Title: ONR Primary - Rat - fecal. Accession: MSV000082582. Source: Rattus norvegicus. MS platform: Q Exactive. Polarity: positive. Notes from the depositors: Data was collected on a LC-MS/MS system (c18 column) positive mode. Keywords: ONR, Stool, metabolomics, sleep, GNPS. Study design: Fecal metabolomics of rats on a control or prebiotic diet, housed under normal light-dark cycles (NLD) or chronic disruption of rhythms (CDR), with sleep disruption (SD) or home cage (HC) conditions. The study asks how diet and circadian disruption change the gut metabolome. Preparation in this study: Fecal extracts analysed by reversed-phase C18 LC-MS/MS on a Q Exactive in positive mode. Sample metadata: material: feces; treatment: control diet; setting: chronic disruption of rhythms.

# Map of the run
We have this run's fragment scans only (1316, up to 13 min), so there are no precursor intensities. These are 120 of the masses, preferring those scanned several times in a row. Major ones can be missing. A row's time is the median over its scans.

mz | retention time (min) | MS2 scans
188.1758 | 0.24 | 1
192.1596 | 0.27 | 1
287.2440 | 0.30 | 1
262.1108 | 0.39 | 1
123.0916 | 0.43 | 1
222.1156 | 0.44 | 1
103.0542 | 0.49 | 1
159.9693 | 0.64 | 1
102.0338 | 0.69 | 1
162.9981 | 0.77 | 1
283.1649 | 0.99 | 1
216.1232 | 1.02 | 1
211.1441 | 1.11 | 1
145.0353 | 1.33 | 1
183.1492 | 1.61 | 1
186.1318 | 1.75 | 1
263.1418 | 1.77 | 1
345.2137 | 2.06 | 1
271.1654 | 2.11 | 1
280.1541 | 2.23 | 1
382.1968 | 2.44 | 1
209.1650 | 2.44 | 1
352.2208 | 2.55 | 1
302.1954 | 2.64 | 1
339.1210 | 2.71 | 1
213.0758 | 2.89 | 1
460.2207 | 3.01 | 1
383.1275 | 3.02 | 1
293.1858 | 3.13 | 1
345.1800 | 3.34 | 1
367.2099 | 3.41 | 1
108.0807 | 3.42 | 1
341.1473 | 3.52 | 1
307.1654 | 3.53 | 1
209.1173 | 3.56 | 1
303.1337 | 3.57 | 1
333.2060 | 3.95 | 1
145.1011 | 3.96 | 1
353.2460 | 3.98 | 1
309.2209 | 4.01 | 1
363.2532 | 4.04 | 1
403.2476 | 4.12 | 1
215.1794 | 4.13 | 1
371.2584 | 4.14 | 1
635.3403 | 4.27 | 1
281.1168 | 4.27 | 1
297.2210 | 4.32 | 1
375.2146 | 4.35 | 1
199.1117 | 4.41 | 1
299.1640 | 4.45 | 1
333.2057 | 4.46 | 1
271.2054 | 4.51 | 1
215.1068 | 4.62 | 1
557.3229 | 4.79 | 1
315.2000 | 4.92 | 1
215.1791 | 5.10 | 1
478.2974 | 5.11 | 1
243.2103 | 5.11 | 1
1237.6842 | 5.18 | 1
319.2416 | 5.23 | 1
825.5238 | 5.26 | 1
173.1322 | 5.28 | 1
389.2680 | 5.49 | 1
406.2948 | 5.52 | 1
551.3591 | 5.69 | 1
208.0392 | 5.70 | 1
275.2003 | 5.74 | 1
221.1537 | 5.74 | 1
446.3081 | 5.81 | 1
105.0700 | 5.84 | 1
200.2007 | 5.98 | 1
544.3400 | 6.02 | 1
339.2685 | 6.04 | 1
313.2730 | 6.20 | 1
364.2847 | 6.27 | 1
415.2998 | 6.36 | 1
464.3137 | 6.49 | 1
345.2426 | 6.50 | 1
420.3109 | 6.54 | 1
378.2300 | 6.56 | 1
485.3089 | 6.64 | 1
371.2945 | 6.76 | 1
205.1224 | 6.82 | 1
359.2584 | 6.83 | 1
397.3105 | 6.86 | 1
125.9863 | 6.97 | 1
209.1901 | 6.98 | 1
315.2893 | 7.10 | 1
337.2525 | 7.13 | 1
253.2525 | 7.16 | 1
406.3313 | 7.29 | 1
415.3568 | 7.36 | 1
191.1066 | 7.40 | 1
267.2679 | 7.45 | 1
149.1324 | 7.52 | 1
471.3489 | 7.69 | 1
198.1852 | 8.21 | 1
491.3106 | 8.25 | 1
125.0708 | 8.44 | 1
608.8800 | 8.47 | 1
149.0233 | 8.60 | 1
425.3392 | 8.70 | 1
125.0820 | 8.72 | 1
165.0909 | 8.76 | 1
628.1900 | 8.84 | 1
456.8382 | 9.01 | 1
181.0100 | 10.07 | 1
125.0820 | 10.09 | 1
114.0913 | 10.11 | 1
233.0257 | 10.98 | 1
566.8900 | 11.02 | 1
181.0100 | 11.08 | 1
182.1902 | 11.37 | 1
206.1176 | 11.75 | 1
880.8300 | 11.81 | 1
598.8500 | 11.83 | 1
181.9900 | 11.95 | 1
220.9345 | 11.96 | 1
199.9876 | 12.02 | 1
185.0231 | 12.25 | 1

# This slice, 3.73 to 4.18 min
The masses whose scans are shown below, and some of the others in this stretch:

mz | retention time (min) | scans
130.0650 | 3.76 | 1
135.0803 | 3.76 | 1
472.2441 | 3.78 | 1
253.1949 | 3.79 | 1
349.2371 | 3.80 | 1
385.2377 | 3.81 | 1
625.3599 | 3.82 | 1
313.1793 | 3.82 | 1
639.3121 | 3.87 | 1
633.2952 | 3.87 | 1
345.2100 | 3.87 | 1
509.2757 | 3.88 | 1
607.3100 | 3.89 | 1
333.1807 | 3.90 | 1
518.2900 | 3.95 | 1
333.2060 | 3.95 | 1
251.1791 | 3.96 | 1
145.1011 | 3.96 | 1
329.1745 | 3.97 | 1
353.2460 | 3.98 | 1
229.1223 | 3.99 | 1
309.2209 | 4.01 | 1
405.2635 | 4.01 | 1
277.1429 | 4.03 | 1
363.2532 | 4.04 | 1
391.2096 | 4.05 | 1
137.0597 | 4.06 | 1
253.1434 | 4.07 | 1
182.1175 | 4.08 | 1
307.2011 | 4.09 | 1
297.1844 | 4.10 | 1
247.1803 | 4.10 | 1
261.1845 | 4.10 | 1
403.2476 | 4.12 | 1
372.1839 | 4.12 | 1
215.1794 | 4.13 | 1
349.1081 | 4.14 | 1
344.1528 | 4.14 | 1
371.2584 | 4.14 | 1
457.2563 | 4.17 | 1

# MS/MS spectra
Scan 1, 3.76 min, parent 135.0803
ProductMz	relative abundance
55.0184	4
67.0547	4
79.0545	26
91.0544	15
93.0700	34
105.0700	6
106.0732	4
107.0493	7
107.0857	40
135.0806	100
The ion is C9H11O+. (p = 1.00).
Peak assignments:
135.0806: C9H11O+ (precursor)
107.0857: C8H11+ (CO lost)
107.0493: C7H7O+ (C2H4 lost)
105.0700: C8H9+ (CH2O lost)
93.0700: C7H9+ (C2H2O lost)
91.0544: C7H7+ (C2H4O lost)
79.0545: C6H7+ (C3H4O lost)
67.0547: C5H7+ (C4H4O lost)
55.0184: C3H3O+ (C6H8 lost)

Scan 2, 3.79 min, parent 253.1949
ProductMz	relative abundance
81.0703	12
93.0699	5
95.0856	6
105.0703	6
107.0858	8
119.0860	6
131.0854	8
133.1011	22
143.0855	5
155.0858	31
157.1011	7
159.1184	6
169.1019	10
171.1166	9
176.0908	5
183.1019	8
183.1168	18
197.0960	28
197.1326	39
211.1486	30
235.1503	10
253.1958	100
The ion is C19H25+. (p = 1.00).
Candidates, with the chance of each:
Dehydroepiandrosterone, CC12CCC3C(CC=C4CC(O)CCC43C)C1CCC2=O as [M+H-2H2O]+ 0.18
C=C1CCCC2(C)c3ccc(C(C)C)cc3C(O)CC12 as [M+H-H2O]+ 0.07
CC(C)c1ccc2c(c1)CCC1C(O)(CO)CCCC21C as [M+H-2H2O]+ 0.04
8-(4-propan-2-ylphenyl)tricyclo[5.2.1.02,6]decan-8-ol, CC(C)c1ccc(C2(O)CC3CC2C2CCCC32)cc1 as [M+H-H2O]+ 0.04
other 0.67
Peak assignments:
253.1958: C19H25+ (precursor)
211.1486: C16H19+ (C3H6 lost)
197.1326: C15H17+ (C4H8 lost)
183.1168: C14H15+ (C5H10 lost)
171.1166: C13H15+ (C6H10 lost)
169.1019: C13H13+ (C6H12 lost)
157.1011: C12H13+ (C7H12 lost)
155.0858: C12H11+ (C7H14 lost)
143.0855: C11H11+ (C8H14 lost)
133.1011: C10H13+ (C9H12 lost)
131.0854: C10H11+ (C9H14 lost)
119.0860: C9H11+ (C10H14 lost)
107.0858: C8H11+ (C11H14 lost)
105.0703: C8H9+ (C11H16 lost)
95.0856: C7H11+ (C12H14 lost)
93.0699: C7H9+ (C12H16 lost)
81.0703: C6H9+ (C13H16 lost)

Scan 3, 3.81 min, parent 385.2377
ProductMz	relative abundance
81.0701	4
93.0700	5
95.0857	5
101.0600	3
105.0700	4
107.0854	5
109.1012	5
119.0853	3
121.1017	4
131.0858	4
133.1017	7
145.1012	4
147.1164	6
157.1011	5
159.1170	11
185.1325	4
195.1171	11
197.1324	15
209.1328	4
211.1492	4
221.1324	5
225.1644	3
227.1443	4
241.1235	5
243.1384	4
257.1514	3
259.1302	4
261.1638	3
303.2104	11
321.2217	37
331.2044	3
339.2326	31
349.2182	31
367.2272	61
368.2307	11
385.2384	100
The ion is C24H33O4+. (p = 1.00).
Candidates for C24H34O5 [M+H-H2O]+, with the chance of each:
Dehydrocholic acid, CC(CCC(=O)O)C1CCC2C3C(=O)CC4CC(=O)CCC4(C)C3CC(=O)C12C 0.20
3,12,15-Trioxo-5beta-cholan-24-oic Acid, CC(CCC(=O)O)C1CC(=O)C2C3CCC4CC(=O)CCC4(C)C3CC(=O)C12C 0.07
other 0.73
Peak assignments:
385.2384: C24H33O4+ (precursor)
367.2272: C24H31O3+ (H2O lost)
349.2182: C24H29O2+ (2 H2O lost)
339.2326: C23H31O2+ (CH2O2 lost)
321.2217: C23H29O+ (CH2O2 + H2O lost)
303.2104: C23H27+
243.1384: C16H19O2+ (C8H14O2 lost)
241.1235: C16H17O2+ (C8H16O2 lost)
227.1443: C16H19O+ (C8H14O3 lost)
225.1644: C17H21+ (C7H12O4 lost)
221.1324: C17H17+ (C7H16O4 lost)
211.1492: C16H19+ (C8H14O4 lost)
209.1328: C16H17+ (C8H16O4 lost)
197.1324: C15H17+ (C9H16O4 lost)
195.1171: C15H15+ (C9H18O4 lost)
185.1325: C14H17+
159.1170: C12H15+
157.1011: C12H13+
147.1164: C11H15+
145.1012: C11H13+
133.1017: C10H13+
131.0858: C10H11+
121.1017: C9H13+
119.0853: C9H11+
109.1012: C8H13+
107.0854: C8H11+
105.0700: C8H9+
101.0600: C5H9O2+
95.0857: C7H11+
93.0700: C7H9+
81.0701: C6H9+

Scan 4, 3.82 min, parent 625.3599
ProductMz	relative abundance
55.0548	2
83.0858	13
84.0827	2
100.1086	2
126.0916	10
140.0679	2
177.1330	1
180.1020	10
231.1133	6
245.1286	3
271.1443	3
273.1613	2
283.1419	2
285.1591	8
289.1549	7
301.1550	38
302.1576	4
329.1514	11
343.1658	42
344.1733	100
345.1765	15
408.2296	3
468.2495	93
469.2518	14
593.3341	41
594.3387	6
Likely formula C34H48N4O7 ([M+H]+, ion C34H49N4O7+). (p = 0.98).
Peak assignments:
593.3341: C33H45N4O6+ (CH4O lost)
468.2495: C26H34N3O5+ (C8H15NO2 lost)
344.1733: C19H24N2O4+•
343.1658: C19H23N2O4+
329.1514: C18H21N2O4+
301.1550: C17H21N2O3+
289.1549: C16H21N2O3+
285.1591: C17H21N2O2+
231.1133: C13H15N2O2+
180.1020: C10H14NO2+
126.0916: C7H12NO+
83.0858: C6H11+

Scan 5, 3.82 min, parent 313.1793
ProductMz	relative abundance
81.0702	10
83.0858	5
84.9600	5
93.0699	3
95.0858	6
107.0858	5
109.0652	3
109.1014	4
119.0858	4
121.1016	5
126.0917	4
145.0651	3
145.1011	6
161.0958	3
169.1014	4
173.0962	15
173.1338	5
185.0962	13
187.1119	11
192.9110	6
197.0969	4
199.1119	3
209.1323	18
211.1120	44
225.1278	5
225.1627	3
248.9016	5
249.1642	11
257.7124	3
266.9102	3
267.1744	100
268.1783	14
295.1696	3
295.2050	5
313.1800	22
The ion is C20H25O3+. (p = 1.00).
Peak assignments:
313.1800: C20H25O3+ (precursor)
267.1744: C19H23O+ (CH2O2 lost)
249.1642: C19H21+ (CH2O2 + H2O lost)
225.1278: C16H17O+ (C4H8O2 lost)
211.1120: C15H15O+ (C5H10O2 lost)
209.1323: C16H17+ (C4H8O3 lost)
187.1119: C13H15O+ (C7H10O2 lost)
185.0962: C13H13O+ (C7H12O2 lost)
173.0962: C12H13O+ (C8H12O2 lost)
145.1011: C11H13+ (C9H12O3 lost)
121.1016: C9H13+ (C11H12O3 lost)
109.1014: C8H13+
107.0858: C8H11+
95.0858: C7H11+
83.0858: C6H11+
81.0702: C6H9+

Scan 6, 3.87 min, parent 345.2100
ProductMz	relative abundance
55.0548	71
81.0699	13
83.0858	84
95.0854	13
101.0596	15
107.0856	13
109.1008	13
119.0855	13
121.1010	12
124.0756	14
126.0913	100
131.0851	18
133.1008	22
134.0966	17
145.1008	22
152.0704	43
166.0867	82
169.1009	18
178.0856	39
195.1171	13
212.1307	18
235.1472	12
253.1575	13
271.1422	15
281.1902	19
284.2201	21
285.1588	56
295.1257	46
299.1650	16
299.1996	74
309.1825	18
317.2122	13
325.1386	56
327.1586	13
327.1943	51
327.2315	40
Small ions: 169.1009 C13H13+, 145.1008 C11H13+, 134.0966 C9H12N+, 133.1008 C10H13+, 131.0851 C10H11+, 121.1010 C9H13+, 119.0855 C9H11+, 109.1008 C8H13+, 107.0856 C8H11+, 95.0854 C7H11+, 83.0858 C6H11+, 81.0699 C6H9+, 55.0548 C4H7+. Formula: undetermined. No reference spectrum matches.

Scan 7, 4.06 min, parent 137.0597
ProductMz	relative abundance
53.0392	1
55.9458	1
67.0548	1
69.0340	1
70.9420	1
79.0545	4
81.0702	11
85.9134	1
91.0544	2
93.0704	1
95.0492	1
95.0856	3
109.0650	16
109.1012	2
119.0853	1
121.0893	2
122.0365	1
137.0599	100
The ion is C8H9O2+. (p = 1.00).
Peak assignments:
137.0599: C8H9O2+ (precursor)
109.0650: C7H9O+ (CO lost)
91.0544: C7H7+ (CH2O2 lost)
81.0702: C6H9+ (C2O2 lost)
79.0545: C6H7+ (C2H2O2 lost)
69.0340: C4H5O+ (C4H4O lost)
67.0548: C5H7+ (C3H2O2 lost)

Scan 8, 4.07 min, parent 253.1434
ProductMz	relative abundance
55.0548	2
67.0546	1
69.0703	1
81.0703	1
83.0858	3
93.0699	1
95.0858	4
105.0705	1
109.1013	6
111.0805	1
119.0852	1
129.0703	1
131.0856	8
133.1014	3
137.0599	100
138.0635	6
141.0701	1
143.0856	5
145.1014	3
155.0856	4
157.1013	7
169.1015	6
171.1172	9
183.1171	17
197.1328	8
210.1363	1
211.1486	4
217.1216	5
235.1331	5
Likely formula C14H20O4 ([M+H]+, ion C14H21O4+). (p = 0.93).
Candidates for C14H20O4 [M+H]+, with the chance of each:
7-(3-hydroxy-5-methoxyphenyl)heptanoic acid, COc1cc(O)cc(CCCCCCC(=O)O)c1 0.07
COc1cc(CCCCCCC(=O)O)ccc1O (in silico) 0.06
other 0.87
Peak assignments:
235.1331: C14H19O3+ (H2O lost)
217.1216: C14H17O2+ (2 H2O lost)
171.1172: C13H15+
169.1015: C13H13+
157.1013: C12H13+
143.0856: C11H11+
137.0599: C8H9O2+ (C6H12O2 lost)
131.0856: C10H11+ (C4H10O4 lost)
109.1013: C8H13+ (C6H8O4 lost)

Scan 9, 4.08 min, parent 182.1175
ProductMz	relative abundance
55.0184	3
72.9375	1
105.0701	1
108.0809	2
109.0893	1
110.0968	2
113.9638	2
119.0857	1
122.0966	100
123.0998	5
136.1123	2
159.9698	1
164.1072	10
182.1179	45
The ion is C10H16NO2+. (p = 1.00).
Peak assignments:
182.1179: C10H16NO2+ (precursor)
164.1072: C10H14NO+ (H2O lost)
122.0966: C8H12N+ (C2H4O2 lost)

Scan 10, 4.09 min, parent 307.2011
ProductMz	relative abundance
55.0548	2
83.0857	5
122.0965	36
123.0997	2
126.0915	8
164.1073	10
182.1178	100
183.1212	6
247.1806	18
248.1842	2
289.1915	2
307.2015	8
Tentative composition C17H27N2O3+. (p = 0.51).
Peak assignments:
307.2015: C17H27N2O3+ (precursor)
247.1806: C15H23N2O+ (C2H4O2 lost)
182.1178: C10H16NO2+ (C7H11NO lost)
164.1073: C10H14NO+ (C7H13NO2 lost)
126.0915: C7H12NO+ (C10H15NO2 lost)
122.0965: C8H12N+ (C9H15NO3 lost)
83.0857: C6H11+

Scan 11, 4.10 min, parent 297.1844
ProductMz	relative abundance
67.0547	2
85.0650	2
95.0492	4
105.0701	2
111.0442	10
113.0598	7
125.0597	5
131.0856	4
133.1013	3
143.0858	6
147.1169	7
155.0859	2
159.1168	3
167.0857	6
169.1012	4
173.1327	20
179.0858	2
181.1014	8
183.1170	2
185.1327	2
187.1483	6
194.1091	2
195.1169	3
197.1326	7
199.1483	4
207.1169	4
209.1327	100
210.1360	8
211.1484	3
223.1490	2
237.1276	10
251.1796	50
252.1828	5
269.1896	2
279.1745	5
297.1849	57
Likely formula C20H24O2 ([M+H]+, ion C20H25O2+). (p = 0.95).
Candidates for C20H24O2 [M+H]+, with the chance of each:
CC(C)c1ccc2c(c1)CCC1C3=C(CCC21C)C(=O)OC3 0.44
other 0.56
Peak assignments:
297.1849: C20H25O2+ (precursor)
279.1745: C20H23O+ (H2O lost)
251.1796: C19H23+ (CH2O2 lost)
237.1276: C17H17O+ (C3H8O lost)
209.1327: C16H17+ (C4H8O2 lost)
197.1326: C15H17+ (C5H8O2 lost)
187.1483: C14H19+ (C6H6O2 lost)
181.1014: C14H13+ (C6H12O2 lost)
173.1327: C13H17+ (C7H8O2 lost)
169.1012: C13H13+ (C7H12O2 lost)
167.0857: C13H11+ (C7H14O2 lost)
147.1169: C11H15+ (C9H10O2 lost)
143.0858: C11H11+ (C9H14O2 lost)
125.0597: C7H9O2+ (C13H16 lost)
113.0598: C6H9O2+ (C14H16 lost)
111.0442: C6H7O2+ (C14H18 lost)
95.0492: C6H7O+

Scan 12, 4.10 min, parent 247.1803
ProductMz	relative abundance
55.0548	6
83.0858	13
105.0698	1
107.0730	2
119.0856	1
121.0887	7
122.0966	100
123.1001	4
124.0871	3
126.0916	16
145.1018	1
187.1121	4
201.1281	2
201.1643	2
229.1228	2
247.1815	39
The ion is C15H23N2O+. (p = 0.98).
Peak assignments:
247.1815: C15H23N2O+ (precursor)
126.0916: C7H12NO+ (C8H11N lost)
122.0966: C8H12N+ (C7H11NO lost)
83.0858: C6H11+ (C9H12N2O lost)
55.0548: C4H7+ (C11H16N2O lost)

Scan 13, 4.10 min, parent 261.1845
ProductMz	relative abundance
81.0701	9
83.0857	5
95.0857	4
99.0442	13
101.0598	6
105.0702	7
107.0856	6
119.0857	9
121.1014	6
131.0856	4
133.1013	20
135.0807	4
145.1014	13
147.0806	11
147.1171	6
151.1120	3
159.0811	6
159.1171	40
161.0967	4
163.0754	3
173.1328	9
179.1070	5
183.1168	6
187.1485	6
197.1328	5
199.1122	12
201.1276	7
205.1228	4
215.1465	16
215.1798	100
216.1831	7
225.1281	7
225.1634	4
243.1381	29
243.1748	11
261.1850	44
Likely formula C17H24O2 ([M+H]+, ion C17H25O2+). (p = 0.91).
Peak assignments:
261.1850: C17H25O2+ (precursor)
243.1748: C17H23O+ (H2O lost)
225.1634: C17H21+ (2 H2O lost)
215.1798: C16H23+ (CH2O2 lost)
205.1228: C13H17O2+ (C4H8 lost)
201.1276: C14H17O+ (C3H8O lost)
199.1122: C14H15O+
197.1328: C15H17+
187.1485: C14H19+ (C3H6O2 lost)
183.1168: C14H15+
179.1070: C11H15O2+ (C6H10 lost)
173.1328: C13H17+ (C4H8O2 lost)
161.0967: C11H13O+ (C6H12O lost)
159.1171: C12H15+ (C5H10O2 lost)
159.0811: C11H11O+ (C6H14O lost)
147.1171: C11H15+ (C6H10O2 lost)
147.0806: C10H11O+ (C7H14O lost)
145.1014: C11H13+ (C6H12O2 lost)
135.0807: C9H11O+ (C8H14O lost)
133.1013: C10H13+ (C7H12O2 lost)
121.1014: C9H13+ (C8H12O2 lost)
119.0857: C9H11+ (C8H14O2 lost)
107.0856: C8H11+ (C9H14O2 lost)
105.0702: C8H9+ (C9H16O2 lost)
101.0598: C5H9O2+ (C12H16 lost)
99.0442: C5H7O2+ (C12H18 lost)
95.0857: C7H11+ (C10H14O2 lost)
83.0857: C6H11+ (C11H14O2 lost)
81.0701: C6H9+ (C11H16O2 lost)

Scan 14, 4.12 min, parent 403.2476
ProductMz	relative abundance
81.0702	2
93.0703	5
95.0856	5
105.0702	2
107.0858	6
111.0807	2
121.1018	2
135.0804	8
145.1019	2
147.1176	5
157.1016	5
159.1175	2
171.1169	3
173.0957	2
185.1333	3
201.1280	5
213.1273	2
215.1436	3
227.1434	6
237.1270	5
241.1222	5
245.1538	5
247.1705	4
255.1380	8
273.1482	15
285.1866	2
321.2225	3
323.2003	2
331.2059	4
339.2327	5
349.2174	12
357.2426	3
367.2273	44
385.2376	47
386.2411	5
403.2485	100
The ion is C24H35O5+. (p = 1.00).
Peak assignments:
403.2485: C24H35O5+ (precursor)
385.2376: C24H33O4+ (H2O lost)
367.2273: C24H31O3+ (2 H2O lost)
357.2426: C23H33O3+ (CH2O2 lost)
349.2174: C24H29O2+ (3 H2O lost)
339.2327: C23H31O2+ (CH2O2 + H2O lost)
331.2059: C24H27O+
323.2003: C22H27O2+
321.2225: C23H29O+
285.1866: C19H25O2+ (C5H10O3 lost)
273.1482: C17H21O3+ (C7H14O2 lost)
255.1380: C17H19O2+ (C7H16O3 lost)
247.1705: C16H23O2+ (C8H12O3 lost)
245.1538: C16H21O2+ (C8H14O3 lost)
241.1222: C16H17O2+ (C8H18O3 lost)
227.1434: C16H19O+ (C8H16O4 lost)
215.1436: C15H19O+ (C9H16O4 lost)
213.1273: C15H17O+ (C9H18O4 lost)
201.1280: C14H17O+
185.1333: C14H17+
173.0957: C12H13O+
171.1169: C13H15+
159.1175: C12H15+
157.1016: C12H13+
147.1176: C11H15+
145.1019: C11H13+
135.0804: C9H11O+
121.1018: C9H13+
111.0807: C7H11O+
107.0858: C8H11+
105.0702: C8H9+
95.0856: C7H11+
93.0703: C7H9+
81.0702: C6H9+

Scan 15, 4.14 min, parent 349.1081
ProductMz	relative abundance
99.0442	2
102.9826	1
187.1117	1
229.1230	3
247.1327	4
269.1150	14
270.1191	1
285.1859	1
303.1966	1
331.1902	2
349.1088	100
Likely formula C16H22O5S ([M+Na]+, ion C16H22NaO5S+). (p = 0.98).
Peak assignments:
349.1088: C16H22NaO5S+ (precursor)
269.1150: C15H18NaO3+ (CH4O2S lost)
247.1327: C15H19O3+ (CH3NaO2S lost)
187.1117: C13H15O+ (C3H7NaO4S lost)
102.9826: CH4NaO2S+
99.0442: C5H7O2+

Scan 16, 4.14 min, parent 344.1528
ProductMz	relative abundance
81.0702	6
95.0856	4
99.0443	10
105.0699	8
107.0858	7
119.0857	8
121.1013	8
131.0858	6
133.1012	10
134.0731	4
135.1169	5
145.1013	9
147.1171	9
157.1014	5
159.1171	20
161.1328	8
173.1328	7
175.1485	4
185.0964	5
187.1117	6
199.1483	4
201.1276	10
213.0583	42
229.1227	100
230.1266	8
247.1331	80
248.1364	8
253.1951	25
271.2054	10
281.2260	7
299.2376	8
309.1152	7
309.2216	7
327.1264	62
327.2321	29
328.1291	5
Comes out with scan 15, and the two masses fit one molecule, C16H22O5S, as [M+Na]+ there and [M+NH4]+ here. That would make the ion C16H26NO5S+.
Peak assignments:
327.1264: C16H23O5S+ (NH3 lost)
309.1152: C16H21O4S+ (H2O + NH3 lost)
247.1331: C15H19O3+
229.1227: C15H17O2+
213.0583: C10H13O3S+ (C6H13NO2 lost)
201.1276: C14H17O+
187.1117: C13H15O+
185.0964: C13H13O+
173.1328: C13H17+ (C3H9NO5S lost)
161.1328: C12H17+ (C4H9NO5S lost)
159.1171: C12H15+ (C4H11NO5S lost)
157.1014: C12H13+
147.1171: C11H15+ (C5H11NO5S lost)
145.1013: C11H13+ (C5H13NO5S lost)
135.1169: C10H15+
133.1012: C10H13+
131.0858: C10H11+
121.1013: C9H13+
119.0857: C9H11+
107.0858: C8H11+
105.0699: C8H9+
99.0443: C5H7O2+
95.0856: C7H11+
81.0702: C6H9+

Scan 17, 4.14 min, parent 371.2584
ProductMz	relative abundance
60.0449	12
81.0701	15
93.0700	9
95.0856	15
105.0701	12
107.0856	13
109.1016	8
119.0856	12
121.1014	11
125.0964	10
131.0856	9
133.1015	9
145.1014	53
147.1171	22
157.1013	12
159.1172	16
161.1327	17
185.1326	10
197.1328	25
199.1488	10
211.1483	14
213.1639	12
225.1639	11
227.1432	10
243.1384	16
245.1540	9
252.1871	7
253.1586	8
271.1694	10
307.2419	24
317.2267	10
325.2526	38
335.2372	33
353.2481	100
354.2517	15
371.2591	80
The ion is C24H35O3+. (p = 1.00).
Peak assignments:
371.2591: C24H35O3+ (precursor)
353.2481: C24H33O2+ (H2O lost)
335.2372: C24H31O+ (2 H2O lost)
325.2526: C23H33O+ (CH2O2 lost)
317.2267: C24H29+ (3 H2O lost)
307.2419: C23H31+ (CH2O2 + H2O lost)
271.1694: C18H23O2+ (C6H12O lost)
253.1586: C18H21O+ (C6H14O2 lost)
245.1540: C16H21O2+ (C8H14O lost)
243.1384: C16H19O2+ (C8H16O lost)
227.1432: C16H19O+ (C8H16O2 lost)
225.1639: C17H21+ (C7H14O3 lost)
213.1639: C16H21+ (C8H14O3 lost)
211.1483: C16H19+ (C8H16O3 lost)
199.1488: C15H19+ (C9H16O3 lost)
197.1328: C15H17+ (C9H18O3 lost)
185.1326: C14H17+ (C10H18O3 lost)
161.1327: C12H17+
159.1172: C12H15+
157.1013: C12H13+
147.1171: C11H15+
145.1014: C11H13+
133.1015: C10H13+
131.0856: C10H11+
125.0964: C8H13O+
121.1014: C9H13+
119.0856: C9H11+
109.1016: C8H13+
107.0856: C8H11+
105.0701: C8H9+
95.0856: C7H11+
93.0700: C7H9+
81.0701: C6H9+

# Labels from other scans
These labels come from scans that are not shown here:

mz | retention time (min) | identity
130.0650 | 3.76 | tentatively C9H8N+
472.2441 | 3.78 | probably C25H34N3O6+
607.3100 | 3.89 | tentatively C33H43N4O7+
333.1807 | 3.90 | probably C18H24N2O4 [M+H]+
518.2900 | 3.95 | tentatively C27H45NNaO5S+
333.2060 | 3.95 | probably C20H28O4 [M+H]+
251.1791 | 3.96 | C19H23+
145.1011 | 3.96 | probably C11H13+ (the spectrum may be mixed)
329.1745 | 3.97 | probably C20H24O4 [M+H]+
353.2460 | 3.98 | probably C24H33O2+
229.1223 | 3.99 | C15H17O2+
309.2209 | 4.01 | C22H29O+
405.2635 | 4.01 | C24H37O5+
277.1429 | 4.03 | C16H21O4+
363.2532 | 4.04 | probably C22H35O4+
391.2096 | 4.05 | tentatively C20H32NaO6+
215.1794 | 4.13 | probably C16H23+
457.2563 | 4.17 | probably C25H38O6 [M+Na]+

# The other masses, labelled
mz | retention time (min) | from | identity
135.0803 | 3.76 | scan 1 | C9H11O+
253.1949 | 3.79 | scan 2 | C19H25+
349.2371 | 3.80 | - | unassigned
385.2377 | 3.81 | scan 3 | C24H33O4+
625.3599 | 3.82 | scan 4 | probably C34H48N4O7 [M+H]+
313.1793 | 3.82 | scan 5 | C20H25O3+
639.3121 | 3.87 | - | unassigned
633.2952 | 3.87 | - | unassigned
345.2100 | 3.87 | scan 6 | unassigned
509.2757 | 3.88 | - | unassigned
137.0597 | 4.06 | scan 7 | C8H9O2+
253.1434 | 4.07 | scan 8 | probably C14H20O4 [M+H]+
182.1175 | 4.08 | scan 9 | C10H16NO2+
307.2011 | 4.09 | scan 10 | tentatively C17H27N2O3+
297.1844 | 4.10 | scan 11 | probably C20H24O2 [M+H]+
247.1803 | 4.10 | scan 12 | C15H23N2O+
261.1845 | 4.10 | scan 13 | probably C17H24O2 [M+H]+
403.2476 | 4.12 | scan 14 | C24H35O5+
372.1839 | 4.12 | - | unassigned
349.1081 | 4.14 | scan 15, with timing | probably [M+Na]+ of the molecule that gives 344.1528 (C16H22O5S)
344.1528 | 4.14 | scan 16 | probably C16H22O5S [M+NH4]+
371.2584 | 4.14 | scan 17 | C24H35O3+

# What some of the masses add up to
- At 4.14 min, 2 masses probably come from one molecule, C16H22O5S: 344.1528 [M+NH4]+ and 349.1081 [M+Na]+.